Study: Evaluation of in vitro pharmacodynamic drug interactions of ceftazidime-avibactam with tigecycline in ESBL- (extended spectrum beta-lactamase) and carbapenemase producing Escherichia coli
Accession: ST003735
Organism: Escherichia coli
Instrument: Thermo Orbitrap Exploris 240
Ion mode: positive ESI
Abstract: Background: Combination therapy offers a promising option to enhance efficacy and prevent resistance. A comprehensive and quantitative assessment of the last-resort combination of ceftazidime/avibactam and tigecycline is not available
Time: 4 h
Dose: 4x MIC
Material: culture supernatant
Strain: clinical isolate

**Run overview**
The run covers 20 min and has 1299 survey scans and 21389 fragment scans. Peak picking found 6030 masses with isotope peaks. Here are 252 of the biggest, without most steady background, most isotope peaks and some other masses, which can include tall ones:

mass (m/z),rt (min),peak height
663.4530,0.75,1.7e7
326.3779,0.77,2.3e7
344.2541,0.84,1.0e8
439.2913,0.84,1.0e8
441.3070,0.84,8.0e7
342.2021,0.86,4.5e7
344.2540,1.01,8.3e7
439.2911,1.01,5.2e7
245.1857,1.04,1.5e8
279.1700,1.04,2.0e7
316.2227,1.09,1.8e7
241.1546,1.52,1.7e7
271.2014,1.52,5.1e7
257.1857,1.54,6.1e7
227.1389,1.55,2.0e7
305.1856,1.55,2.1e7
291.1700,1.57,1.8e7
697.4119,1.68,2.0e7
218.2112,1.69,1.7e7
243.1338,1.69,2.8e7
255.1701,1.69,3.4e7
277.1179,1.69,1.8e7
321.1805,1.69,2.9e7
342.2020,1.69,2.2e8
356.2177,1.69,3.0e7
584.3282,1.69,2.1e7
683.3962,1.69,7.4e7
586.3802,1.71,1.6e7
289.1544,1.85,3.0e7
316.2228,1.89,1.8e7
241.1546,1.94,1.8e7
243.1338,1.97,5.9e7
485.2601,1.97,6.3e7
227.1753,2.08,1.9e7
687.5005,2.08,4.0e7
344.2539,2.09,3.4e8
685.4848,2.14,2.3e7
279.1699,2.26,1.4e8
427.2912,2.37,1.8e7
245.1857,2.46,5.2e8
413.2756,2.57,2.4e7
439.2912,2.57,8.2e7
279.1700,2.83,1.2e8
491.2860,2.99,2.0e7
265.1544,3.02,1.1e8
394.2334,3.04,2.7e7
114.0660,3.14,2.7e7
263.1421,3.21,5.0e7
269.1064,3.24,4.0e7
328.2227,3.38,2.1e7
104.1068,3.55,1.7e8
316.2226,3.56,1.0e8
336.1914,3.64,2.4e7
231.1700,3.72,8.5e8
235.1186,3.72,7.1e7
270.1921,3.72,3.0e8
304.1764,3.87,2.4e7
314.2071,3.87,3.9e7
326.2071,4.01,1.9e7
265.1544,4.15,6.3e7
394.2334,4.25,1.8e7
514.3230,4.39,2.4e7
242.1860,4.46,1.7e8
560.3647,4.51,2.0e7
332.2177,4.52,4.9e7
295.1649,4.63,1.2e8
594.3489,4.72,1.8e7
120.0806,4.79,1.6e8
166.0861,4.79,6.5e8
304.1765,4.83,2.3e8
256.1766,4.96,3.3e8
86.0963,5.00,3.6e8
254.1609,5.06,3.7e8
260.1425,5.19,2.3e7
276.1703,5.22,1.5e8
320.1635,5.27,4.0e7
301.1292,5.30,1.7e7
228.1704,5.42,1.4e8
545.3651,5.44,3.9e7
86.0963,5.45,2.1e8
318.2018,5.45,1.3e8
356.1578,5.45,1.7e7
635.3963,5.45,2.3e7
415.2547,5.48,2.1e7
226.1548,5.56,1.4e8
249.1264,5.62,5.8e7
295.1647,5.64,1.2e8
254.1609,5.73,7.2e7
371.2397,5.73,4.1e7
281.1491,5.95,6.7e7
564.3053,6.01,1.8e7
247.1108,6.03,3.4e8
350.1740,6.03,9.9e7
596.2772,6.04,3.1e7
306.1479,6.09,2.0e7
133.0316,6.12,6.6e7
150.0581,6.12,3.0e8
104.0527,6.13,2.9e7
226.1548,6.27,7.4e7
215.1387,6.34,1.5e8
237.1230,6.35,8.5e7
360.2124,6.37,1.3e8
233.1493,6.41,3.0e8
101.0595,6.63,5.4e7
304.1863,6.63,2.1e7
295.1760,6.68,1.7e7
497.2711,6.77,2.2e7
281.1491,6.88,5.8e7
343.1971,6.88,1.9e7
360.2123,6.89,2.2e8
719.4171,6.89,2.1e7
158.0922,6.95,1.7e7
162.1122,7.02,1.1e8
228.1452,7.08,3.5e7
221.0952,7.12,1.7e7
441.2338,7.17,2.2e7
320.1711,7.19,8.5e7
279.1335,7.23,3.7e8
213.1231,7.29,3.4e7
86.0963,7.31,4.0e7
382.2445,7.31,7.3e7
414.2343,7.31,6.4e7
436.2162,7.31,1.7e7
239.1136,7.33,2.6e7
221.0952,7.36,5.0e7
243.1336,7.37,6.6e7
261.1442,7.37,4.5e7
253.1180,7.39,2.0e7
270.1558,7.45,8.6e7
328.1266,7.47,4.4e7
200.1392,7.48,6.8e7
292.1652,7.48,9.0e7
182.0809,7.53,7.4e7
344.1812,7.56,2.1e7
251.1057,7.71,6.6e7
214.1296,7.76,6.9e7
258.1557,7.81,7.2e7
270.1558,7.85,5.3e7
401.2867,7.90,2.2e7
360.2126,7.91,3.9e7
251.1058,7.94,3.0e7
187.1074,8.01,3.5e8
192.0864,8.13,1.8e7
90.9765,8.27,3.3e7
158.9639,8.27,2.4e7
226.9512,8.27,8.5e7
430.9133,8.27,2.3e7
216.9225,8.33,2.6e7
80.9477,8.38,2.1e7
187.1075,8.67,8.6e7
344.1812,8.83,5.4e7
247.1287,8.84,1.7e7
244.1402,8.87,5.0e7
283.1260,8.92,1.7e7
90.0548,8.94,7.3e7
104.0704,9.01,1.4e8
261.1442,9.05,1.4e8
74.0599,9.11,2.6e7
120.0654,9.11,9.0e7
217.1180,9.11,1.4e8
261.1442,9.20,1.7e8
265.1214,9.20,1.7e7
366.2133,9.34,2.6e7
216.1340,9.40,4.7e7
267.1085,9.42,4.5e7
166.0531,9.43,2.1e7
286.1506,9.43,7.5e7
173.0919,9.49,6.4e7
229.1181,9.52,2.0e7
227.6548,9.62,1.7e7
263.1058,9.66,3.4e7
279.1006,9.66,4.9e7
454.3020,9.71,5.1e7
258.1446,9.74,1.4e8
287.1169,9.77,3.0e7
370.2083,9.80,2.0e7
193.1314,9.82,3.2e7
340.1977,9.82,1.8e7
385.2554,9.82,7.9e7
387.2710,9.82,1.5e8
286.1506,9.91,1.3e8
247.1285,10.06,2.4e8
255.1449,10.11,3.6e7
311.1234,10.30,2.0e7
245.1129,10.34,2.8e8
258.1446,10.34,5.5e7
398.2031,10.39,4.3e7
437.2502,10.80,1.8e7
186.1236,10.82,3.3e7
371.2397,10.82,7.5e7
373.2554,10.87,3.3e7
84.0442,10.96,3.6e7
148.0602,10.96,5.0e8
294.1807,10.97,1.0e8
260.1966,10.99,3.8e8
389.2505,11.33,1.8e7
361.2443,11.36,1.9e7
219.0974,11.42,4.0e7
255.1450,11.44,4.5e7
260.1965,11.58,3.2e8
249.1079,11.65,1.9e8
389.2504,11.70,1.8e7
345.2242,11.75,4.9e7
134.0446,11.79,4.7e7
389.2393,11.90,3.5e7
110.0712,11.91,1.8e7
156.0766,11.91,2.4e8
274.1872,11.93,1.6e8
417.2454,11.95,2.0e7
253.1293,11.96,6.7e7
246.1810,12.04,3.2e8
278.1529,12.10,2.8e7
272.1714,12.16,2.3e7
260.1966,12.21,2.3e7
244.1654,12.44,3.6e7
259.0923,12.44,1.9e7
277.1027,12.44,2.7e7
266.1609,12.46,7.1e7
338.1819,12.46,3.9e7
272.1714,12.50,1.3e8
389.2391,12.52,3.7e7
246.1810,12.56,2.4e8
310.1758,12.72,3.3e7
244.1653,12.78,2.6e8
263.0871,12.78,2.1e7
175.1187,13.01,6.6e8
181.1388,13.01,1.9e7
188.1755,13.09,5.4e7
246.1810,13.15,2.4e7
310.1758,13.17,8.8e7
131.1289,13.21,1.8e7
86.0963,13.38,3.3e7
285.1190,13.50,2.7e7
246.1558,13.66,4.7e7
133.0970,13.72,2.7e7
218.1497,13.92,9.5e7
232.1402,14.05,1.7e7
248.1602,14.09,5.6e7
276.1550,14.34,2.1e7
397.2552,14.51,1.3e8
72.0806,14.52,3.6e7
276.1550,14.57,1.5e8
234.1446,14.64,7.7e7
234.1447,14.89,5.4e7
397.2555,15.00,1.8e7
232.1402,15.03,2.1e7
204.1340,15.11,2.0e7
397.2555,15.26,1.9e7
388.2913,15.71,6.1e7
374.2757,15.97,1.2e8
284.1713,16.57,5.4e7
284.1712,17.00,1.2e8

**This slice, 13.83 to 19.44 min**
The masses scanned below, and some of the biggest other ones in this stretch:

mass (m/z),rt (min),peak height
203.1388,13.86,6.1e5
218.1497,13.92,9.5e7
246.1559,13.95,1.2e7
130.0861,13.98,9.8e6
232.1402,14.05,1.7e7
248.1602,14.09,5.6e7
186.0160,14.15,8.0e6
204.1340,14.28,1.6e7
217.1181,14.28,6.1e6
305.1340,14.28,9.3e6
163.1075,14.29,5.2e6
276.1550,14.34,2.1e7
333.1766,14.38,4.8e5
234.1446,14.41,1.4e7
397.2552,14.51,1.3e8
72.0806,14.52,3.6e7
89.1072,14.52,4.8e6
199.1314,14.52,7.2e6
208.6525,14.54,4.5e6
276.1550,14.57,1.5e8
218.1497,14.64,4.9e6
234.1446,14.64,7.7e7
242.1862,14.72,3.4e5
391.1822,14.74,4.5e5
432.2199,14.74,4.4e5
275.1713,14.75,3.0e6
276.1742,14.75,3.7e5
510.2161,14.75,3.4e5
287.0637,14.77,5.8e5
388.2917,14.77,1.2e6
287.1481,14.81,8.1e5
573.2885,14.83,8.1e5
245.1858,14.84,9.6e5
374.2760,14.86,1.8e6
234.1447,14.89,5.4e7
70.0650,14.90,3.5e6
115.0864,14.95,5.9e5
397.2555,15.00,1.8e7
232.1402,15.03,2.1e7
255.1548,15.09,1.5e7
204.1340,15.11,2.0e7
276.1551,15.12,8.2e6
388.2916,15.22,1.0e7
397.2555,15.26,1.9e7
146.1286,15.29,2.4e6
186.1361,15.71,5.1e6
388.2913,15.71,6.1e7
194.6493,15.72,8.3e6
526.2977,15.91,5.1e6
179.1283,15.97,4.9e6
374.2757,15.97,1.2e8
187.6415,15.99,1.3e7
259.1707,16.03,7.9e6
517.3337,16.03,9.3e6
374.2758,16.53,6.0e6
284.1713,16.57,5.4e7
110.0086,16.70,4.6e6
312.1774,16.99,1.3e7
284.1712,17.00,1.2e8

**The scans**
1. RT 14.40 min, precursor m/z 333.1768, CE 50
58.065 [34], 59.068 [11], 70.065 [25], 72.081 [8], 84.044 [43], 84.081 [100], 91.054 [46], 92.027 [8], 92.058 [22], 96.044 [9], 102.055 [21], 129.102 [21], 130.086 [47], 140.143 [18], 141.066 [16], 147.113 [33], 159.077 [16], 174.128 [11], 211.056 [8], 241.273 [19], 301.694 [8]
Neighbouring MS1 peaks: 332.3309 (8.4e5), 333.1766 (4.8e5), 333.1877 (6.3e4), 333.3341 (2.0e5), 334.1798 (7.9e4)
C13H25N4O6+; most likely C13H24N4O6 as [M+H]+. No structure assigned. Likely class: Polypeptides.
Assigned peaks:
- 58.065 C3H8N+
- 70.065 C4H8N+
- 72.081 C4H10N+
- 84.044 C4H6NO+
- 84.081 C5H10N+
- 91.054 C7H7+
- 96.044 C5H6NO+
- 102.055 C4H8NO2+
- 129.102 C6H13N2O+
- 130.086 C6H12NO2+
- 140.143 C9H18N+ loss of C4H7N3O6
- 141.066 C6H9N2O2+ loss of C7H16N2O4
- 147.113 C6H15N2O2+ loss of C7H10N2O4
- 159.077 C6H11N2O3+ loss of C7H14N2O3
- 174.128 C12H16N+

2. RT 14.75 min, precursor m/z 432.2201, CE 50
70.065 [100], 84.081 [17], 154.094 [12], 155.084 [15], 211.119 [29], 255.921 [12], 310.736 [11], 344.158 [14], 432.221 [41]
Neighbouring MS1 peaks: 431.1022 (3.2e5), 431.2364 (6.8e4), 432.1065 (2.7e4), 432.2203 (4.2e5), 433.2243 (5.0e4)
Small ions: 84.081 C5H10N+, 70.065 C4H8N+.

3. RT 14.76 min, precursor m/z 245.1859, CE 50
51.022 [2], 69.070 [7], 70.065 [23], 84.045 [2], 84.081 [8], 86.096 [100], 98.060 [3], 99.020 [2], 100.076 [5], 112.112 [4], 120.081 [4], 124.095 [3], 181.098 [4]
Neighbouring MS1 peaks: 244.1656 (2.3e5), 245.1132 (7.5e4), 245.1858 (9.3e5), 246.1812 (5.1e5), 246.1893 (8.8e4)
[M+H]+ of C12H24N2O3; a weak lead is H-Leu-Ile-OH, CCC(C)C(NC(=O)C(N)CC(C)C)C(=O)O or something close to it. Likely class: Carboxylic acids and derivatives.
Assigned peaks:
- 69.070 C5H9+ loss of C7H16N2O3
- 70.065 C4H8N+ loss of C8H17NO3
- 84.081 C5H10N+ loss of C7H15NO3
- 86.096 C5H12N+ loss of C7H13NO3
- 100.076 C5H10NO+ loss of C7H15NO2
- 120.081 C8H10N+

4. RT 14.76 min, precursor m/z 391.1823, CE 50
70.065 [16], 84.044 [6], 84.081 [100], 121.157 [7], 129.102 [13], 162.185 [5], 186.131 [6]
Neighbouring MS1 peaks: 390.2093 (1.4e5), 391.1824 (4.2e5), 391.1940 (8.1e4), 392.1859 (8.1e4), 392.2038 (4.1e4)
C15H27N4O8+; most likely C15H26N4O8 as [M+H]+. No structure assigned.
Assigned peaks:
- 70.065 C4H8N+
- 84.044 C4H6NO+
- 84.081 C5H10N+
- 129.102 C6H13N2O+
Ranked candidates for C15H26N4O8 [M+H]+:
- Lys-Asp-Glu, NCCCCC(N)C(=O)NC(CC(=O)O)C(=O)NC(CCC(=O)O)C(=O)O 0.14
- Lys-Glu-Asp, NCCCCC(N)C(=O)NC(CCC(=O)O)C(=O)NC(CC(=O)O)C(=O)O 0.06
- other 0.80

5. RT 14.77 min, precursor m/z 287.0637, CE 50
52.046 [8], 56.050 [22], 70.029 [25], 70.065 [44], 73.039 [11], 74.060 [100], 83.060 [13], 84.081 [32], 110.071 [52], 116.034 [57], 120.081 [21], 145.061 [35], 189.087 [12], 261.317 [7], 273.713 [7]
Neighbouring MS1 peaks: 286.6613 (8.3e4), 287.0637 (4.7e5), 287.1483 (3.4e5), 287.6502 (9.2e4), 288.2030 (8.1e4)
C7H16N2O8P+; most likely C7H15N2O8P as [M+H]+. No structure assigned. Likely class: Carboxylic acids and derivatives.
Assigned peaks:
- 56.050 C3H6N+
- 70.029 C3H4NO+
- 70.065 C4H8N+
- 73.039 C2H5N2O+
- 74.060 C3H8NO+
- 83.060 C4H7N2+
- 84.081 C5H10N+
- 116.034 C4H6NO3+ loss of C3H10NO5P
- 145.061 C5H9N2O3+ loss of C2H7O5P
- 189.087 C7H13N2O4+ loss of H3PO4
Ranked candidates for C7H15N2O8P [M+H]+:
- CC(O)C(N)C(=O)NC(COP(=O)(O)O)C(=O)O (in silico) 0.16
- CC(O)C(N)C(=O)OCC(N)C(=O)OP(=O)(O)O 0.03
- other 0.81

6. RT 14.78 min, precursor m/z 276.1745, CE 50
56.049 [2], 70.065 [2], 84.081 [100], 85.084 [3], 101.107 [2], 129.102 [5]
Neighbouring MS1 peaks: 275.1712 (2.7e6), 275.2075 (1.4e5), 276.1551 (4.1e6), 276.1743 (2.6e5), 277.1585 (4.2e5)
[M+H]+ of C11H22N4O4; a weak lead is Lys-Gln, NCCCCC(N)C(=O)NC(CCC(N)=O)C(=O)O or something close to it. Likely class: Carboxylic acids and derivatives. The selected precursor is its M+1 isotope peak. The spectrum may be mixed.

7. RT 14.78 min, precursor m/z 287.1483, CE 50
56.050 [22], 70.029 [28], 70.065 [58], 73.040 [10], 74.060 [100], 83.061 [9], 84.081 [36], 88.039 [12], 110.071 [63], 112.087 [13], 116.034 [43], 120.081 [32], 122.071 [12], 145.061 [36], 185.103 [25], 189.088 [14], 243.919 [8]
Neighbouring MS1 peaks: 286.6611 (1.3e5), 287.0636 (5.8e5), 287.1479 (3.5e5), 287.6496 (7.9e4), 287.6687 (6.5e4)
Small ions: 122.071 C6H8N3+, 120.081 C8H10N+, 112.087 C5H10N3+, 110.071 C5H8N3+, 88.039 C3H6NO2+, 84.081 C5H10N+, 74.060 C3H8NO+, 73.040 C2H5N2O+, 70.065 C4H8N+, 70.029 C3H4NO+, 56.050 C3H6N+. The spectrum may be mixed.

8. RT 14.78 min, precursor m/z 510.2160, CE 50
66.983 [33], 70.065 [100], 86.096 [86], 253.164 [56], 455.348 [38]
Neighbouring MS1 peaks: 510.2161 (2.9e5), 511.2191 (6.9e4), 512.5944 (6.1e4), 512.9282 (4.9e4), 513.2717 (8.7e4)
C18H36N7O6S2+; most likely C18H35N7O6S2 as [M+H]+. No structure assigned. A better scan would help confirm this.
Assigned peaks:
- 70.065 C4H8N+
- 86.096 C5H12N+
- 253.164 C11H25O6+
Ranked candidates for C18H35N7O6S2 [M+H]+:
- CC(C)CC(N)C(=O)NC(CCCNC(=N)N)C(=O)NC(CSSCC(N)C(=O)O)C(=O)O (in silico) 0.11
- CCC(C)C(N)C(=O)NC(CCCNC(=N)N)C(=O)NC(CSSCC(N)C(=O)O)C(=O)O (in silico) 0.06
- other 0.83

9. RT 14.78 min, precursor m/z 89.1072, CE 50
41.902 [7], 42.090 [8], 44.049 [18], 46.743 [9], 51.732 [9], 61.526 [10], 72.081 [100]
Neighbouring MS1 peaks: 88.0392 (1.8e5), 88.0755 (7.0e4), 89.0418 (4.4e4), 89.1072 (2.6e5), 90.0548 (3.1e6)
[M+H]+ of C4H12N2; best candidate, uncertain: Putrescine, NCCCCN. Likely class: Organonitrogen compounds.
Assigned peaks:
- 44.049 C2H6N+ loss of C2H7N
- 72.081 C4H10N+ loss of NH3
Ranked candidates for C4H12N2 [M+H]+:
- Putrescine, NCCCCN 0.66
- N-Ethylethylenediamine, CCNCCN 0.11
- other 0.23

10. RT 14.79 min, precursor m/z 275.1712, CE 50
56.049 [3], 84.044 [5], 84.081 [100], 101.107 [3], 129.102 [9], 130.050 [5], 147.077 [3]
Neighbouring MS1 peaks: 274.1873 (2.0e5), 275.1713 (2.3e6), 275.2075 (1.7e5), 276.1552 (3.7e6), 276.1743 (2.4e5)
[M+H]+ of C11H22N4O4; a weak lead is Lys-Gln, NCCCCC(N)C(=O)NC(CCC(N)=O)C(=O)O or something close to it. Likely class: Carboxylic acids and derivatives.
Assigned peaks:
- 84.044 C4H6NO+ loss of C7H17N3O3
- 84.081 C5H10N+ loss of C6H13N3O4
- 129.102 C6H13N2O+ loss of C5H10N2O3
- 130.050 C5H8NO3+ loss of C6H15N3O

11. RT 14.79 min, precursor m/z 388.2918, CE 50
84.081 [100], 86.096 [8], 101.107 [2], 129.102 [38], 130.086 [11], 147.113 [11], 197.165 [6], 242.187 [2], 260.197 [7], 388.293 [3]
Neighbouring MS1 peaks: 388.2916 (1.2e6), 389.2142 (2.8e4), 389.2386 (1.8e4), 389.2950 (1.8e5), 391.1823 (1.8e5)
C18H38N5O4+; most likely C18H37N5O4 as [M+H]+. No structure assigned.
Assigned peaks:
- 84.081 C5H10N+
- 86.096 C5H12N+
- 129.102 C6H13N2O+
- 130.086 C6H12NO2+
- 147.113 C6H15N2O2+
- 197.165 C11H21N2O+ loss of C7H17N3O3
- 260.197 C12H26N3O3+ loss of C6H12N2O
- 388.293 precursor
Ranked candidates for C18H37N5O4 [M+H]+:
- lysylleucyllysine, CC(C)CC(NC(=O)C(N)CCCCN)C(=O)NC(CCCCN)C(=O)O 0.13
- leucyllysyllysine, CC(C)CC(N)C(=O)NC(CCCCN)C(=O)NC(CCCCN)C(=O)O 0.04
- lysylisoleucyllysine, CCC(C)C(NC(=O)C(N)CCCCN)C(=O)NC(CCCCN)C(=O)O 0.04
- other 0.79

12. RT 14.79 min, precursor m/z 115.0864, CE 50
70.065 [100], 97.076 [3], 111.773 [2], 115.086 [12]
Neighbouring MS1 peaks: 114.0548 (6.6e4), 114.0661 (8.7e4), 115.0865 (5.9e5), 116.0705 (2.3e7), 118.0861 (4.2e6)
Composition C5H11N2O+; not identified further. Likely class: Carboxylic acids and derivatives.
Assigned peaks:
- 70.065 C4H8N+ loss of CH3NO
- 115.086 precursor
Ranked candidates:
- 3-aminopiperidin-2-one, NC1CCCNC1=O as [M+H]+ 0.27
- Ornithine, NCCCC(N)C(=O)O as [M+H-H2O]+ 0.27
- prolinamide, NC(=O)C1CCCN1 as [M+H]+ 0.07
- other 0.39

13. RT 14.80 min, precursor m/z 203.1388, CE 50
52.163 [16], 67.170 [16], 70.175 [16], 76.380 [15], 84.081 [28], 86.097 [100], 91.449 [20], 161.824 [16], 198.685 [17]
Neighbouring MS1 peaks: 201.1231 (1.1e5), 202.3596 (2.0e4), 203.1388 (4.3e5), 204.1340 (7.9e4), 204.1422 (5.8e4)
Composition C9H19N2O3+; not identified further.
Assigned peaks:
- 84.081 C5H10N+ loss of C4H9NO3
- 86.097 C5H12N+ loss of C4H7NO3
Ranked candidates for C9H18N2O3 [M+H]+:
- Leu-ala, CC(C)CC(N)C(=O)NC(C)C(=O)O 0.16
- Ala-Leu, CC(C)CC(NC(=O)C(C)N)C(=O)O 0.06
- Ala-Ile, CCC(C)C(NC(=O)C(C)N)C(=O)O 0.05
- other 0.73

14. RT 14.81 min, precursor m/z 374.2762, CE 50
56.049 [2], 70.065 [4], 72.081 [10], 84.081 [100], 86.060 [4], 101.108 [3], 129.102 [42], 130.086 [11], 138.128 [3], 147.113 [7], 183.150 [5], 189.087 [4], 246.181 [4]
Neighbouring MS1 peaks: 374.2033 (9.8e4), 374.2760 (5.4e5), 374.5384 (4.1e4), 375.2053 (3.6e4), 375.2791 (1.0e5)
[M+H]+ of C17H35N5O4; a weak lead is lysylvalyllysine, CC(C)C(NC(=O)C(N)CCCCN)C(=O)NC(CCCCN)C(=O)O or something close to it.
Assigned peaks:
- 72.081 C4H10N+
- 84.081 C5H10N+
- 86.060 C4H8NO+
- 129.102 C6H13N2O+
- 130.086 C6H12NO2+
- 147.113 C6H15N2O2+
- 183.150 C10H19N2O+ loss of C7H17N3O3
- 189.087 C7H13N2O4+ loss of C10H23N3
Ranked candidates for C17H35N5O4 [M+H]+:
- lysylvalyllysine, CC(C)C(NC(=O)C(N)CCCCN)C(=O)NC(CCCCN)C(=O)O 0.38
- other 0.62

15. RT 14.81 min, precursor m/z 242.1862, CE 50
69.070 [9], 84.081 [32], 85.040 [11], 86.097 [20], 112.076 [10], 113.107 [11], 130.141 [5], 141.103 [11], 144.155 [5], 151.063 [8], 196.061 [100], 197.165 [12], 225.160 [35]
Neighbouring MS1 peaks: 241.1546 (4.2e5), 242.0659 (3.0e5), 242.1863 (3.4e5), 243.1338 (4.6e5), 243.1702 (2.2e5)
C12H24N3O2+; most likely C12H23N3O2 as [M+H]+. No structure assigned.
Assigned peaks:
- 69.070 C5H9+ loss of C7H15N3O2
- 84.081 C5H10N+ loss of C7H14N2O2
- 85.040 C3H5N2O+ loss of C9H19NO
- 86.097 C5H12N+ loss of C7H12N2O2
- 112.076 C6H10NO+ loss of C6H14N2O
- 113.107 C6H13N2+ loss of C6H11NO2
- 141.103 C7H13N2O+ loss of C5H11NO
- 197.165 C11H21N2O+ loss of CH3NO
- 225.160 C12H21N2O2+ loss of NH3
Ranked candidates for C12H23N3O2 [M+H]+:
- 3-(4-aminobutyl)-6-(2-methylpropyl)piperazine-2,5-dione, CC(C)CC1NC(=O)C(CCCCN)NC1=O 0.34
- 3-(4-aminobutyl)-6-[(2S)-butan-2-yl]piperazine-2,5-dione, CCC(C)C1NC(=O)C(CCCCN)NC1=O (in silico) 0.05
- other 0.61

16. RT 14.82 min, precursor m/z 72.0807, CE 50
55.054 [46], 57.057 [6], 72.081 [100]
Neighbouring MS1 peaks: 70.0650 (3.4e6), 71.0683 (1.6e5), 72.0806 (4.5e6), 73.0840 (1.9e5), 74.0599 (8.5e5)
Appears at about the same time as scan 9, and together they fit one molecule, C4H12N2, as [M+H]+ there and [M+H-NH3]+ here. So this ion is probably C4H10N+.
Assigned peaks:
- 55.054 C4H7+ loss of NH3
- 72.081 precursor

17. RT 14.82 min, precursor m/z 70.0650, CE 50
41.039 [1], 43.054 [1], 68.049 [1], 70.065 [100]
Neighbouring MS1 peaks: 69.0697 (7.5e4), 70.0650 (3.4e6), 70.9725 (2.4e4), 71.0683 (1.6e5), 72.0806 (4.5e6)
Composition C4H8N+; not identified further. May be an in-source fragment.
Assigned peaks:
- 41.039 C3H5+ loss of CH3N
- 43.054 C3H7+ loss of HCN
- 70.065 precursor

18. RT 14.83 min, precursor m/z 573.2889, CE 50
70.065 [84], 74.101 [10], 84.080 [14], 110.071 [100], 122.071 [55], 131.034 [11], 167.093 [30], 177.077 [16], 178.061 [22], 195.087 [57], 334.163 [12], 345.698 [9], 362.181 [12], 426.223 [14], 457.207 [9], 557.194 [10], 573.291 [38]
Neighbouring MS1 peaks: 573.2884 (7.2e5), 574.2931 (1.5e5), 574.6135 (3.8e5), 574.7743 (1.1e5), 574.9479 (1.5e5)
C25H37N10O6+; most likely C25H36N10O6 as [M+H]+. No structure assigned. Likely class: Polypeptides.
Assigned peaks:
- 70.065 C4H8N+
- 84.080 C5H10N+
- 110.071 C5H8N3+
- 122.071 C6H8N3+
- 131.034 C5H7O4+
- 167.093 C7H11N4O+
- 177.077 C8H9N4O+
- 178.061 C8H8N3O2+
- 195.087 C8H11N4O2+
- 334.163 C16H22N4O4+•
- 362.181 C17H24N5O4+
- 573.291 precursor
Ranked candidates for C25H36N10O6 [M+H]+:
- NCC(=O)NC(Cc1cnc[nH]1)C(=O)NC(CCCN=C(N)N)C(=O)NCC(=O)NC(Cc1ccccc1)C(=O)O 0.15
- N=C(N)NCCCC(NC(=O)CNC(=O)C(Cc1cnc[nH]1)NC(=O)CN)C(=O)NC(Cc1ccccc1)C(=O)O (in silico) 0.04
- other 0.81

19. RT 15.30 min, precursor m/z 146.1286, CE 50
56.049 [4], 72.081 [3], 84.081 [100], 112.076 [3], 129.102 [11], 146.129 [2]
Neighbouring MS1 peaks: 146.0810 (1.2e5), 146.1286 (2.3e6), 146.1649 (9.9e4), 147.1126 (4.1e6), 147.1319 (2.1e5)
Composition C6H16N3O+; not identified further. Likely class: Carboxylic acids and derivatives.
Assigned peaks:
- 56.049 C3H6N+ loss of C3H10N2O
- 84.081 C5H10N+ loss of CH6N2O
- 129.102 C6H13N2O+ loss of NH3
- 146.129 precursor

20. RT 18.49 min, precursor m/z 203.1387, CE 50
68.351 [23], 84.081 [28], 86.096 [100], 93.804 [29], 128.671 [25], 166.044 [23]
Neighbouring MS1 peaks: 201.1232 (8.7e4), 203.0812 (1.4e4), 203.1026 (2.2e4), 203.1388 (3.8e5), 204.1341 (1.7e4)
C9H19N2O3+; most likely C9H18N2O3 as [M+H]+. No structure assigned.
Assigned peaks:
- 84.081 C5H10N+ loss of C4H9NO3
- 86.096 C5H12N+ loss of C4H7NO3
Ranked candidates for C9H18N2O3 [M+H]+:
- Leu-ala, CC(C)CC(N)C(=O)NC(C)C(=O)O 0.15
- Ala-Ile, CCC(C)C(NC(=O)C(C)N)C(=O)O 0.04
- Ala-Leu, CC(C)CC(NC(=O)C(C)N)C(=O)O 0.03
- other 0.78

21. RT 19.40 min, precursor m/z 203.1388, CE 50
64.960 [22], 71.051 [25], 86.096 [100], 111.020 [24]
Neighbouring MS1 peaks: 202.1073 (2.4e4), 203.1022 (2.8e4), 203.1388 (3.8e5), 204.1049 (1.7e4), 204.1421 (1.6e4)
Composition C9H19N2O3+; not identified further. Likely class: Carboxylic acids and derivatives.
Assigned peaks:
- 86.096 C5H12N+ loss of C4H7NO3
Ranked candidates for C9H18N2O3 [M+H]+:
- Leu-ala, CC(C)CC(N)C(=O)NC(C)C(=O)O 0.42
- other 0.58

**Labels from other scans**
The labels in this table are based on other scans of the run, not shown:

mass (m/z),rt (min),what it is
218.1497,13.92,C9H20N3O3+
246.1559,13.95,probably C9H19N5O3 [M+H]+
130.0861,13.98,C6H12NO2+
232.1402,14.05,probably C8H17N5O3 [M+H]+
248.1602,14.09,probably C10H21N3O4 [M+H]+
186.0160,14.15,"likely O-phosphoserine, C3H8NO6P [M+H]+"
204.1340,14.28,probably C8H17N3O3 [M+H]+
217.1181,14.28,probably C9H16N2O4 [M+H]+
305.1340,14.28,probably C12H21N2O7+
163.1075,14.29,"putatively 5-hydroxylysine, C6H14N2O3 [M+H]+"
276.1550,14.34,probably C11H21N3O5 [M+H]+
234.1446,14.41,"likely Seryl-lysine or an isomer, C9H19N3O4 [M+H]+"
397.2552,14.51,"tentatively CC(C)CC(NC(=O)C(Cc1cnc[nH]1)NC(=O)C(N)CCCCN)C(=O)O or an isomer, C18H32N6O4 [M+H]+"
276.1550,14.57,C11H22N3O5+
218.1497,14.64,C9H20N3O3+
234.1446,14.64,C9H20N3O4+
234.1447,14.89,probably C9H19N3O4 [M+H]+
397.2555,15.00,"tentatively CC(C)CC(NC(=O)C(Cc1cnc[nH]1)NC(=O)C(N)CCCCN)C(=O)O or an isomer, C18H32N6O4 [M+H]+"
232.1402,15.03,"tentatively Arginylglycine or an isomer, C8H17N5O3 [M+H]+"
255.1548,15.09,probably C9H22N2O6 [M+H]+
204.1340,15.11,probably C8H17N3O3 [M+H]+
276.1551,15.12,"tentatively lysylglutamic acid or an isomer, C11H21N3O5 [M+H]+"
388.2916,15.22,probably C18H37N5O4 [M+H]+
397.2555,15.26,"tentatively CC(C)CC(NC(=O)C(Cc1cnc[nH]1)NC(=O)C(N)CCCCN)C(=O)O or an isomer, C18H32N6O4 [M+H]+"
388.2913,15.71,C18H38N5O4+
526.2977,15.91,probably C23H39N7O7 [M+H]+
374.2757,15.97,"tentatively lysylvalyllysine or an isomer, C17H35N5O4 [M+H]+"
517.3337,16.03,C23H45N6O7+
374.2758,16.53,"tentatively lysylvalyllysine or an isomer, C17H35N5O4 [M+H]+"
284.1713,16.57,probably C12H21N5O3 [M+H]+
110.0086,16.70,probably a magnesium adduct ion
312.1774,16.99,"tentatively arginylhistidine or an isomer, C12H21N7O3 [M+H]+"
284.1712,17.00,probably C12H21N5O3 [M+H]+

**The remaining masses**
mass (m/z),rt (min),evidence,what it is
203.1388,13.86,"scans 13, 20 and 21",probably C9H18N2O3 [M+H]+
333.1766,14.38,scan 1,probably C13H24N4O6 [M+H]+
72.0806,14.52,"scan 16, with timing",probably [M+H-NH3]+ of the molecule that gives 89.1072 (tentatively Putrescine)
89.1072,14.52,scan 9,"tentatively Putrescine, C4H12N2 [M+H]+"
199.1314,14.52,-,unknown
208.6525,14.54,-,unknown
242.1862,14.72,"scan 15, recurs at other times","probably C12H23N3O2 [M+H]+ (perhaps background, or a peak's tail)"
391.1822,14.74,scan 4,probably C15H26N4O8 [M+H]+
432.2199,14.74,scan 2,unknown
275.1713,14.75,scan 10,"tentatively Lys-Gln or an isomer, C11H22N4O4 [M+H]+"
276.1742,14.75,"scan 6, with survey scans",probably an isotope peak of 275.1713
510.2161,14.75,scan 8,probably C18H35N7O6S2 [M+H]+
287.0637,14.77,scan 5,probably C7H15N2O8P [M+H]+
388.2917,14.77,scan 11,probably C18H37N5O4 [M+H]+
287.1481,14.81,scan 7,unknown
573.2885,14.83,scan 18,probably C25H36N10O6 [M+H]+
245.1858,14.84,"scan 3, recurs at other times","tentatively H-Leu-Ile-OH or an isomer, C12H24N2O3 [M+H]+ (perhaps background, or a peak's tail)"
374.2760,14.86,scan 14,"tentatively lysylvalyllysine or an isomer, C17H35N5O4 [M+H]+"
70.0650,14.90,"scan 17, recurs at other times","C4H8N+ (perhaps background, or a peak's tail)"
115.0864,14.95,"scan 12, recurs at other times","C5H11N2O+ (perhaps background, or a peak's tail)"
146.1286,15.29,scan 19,C6H16N3O+
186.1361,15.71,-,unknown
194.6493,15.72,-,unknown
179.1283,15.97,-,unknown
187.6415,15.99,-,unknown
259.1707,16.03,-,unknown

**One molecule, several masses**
- At 14.52 min, 2 masses probably come from one molecule, tentatively Putrescine (C4H12N2): 89.1072 [M+H]+ and 72.0806 [M+H-NH3]+.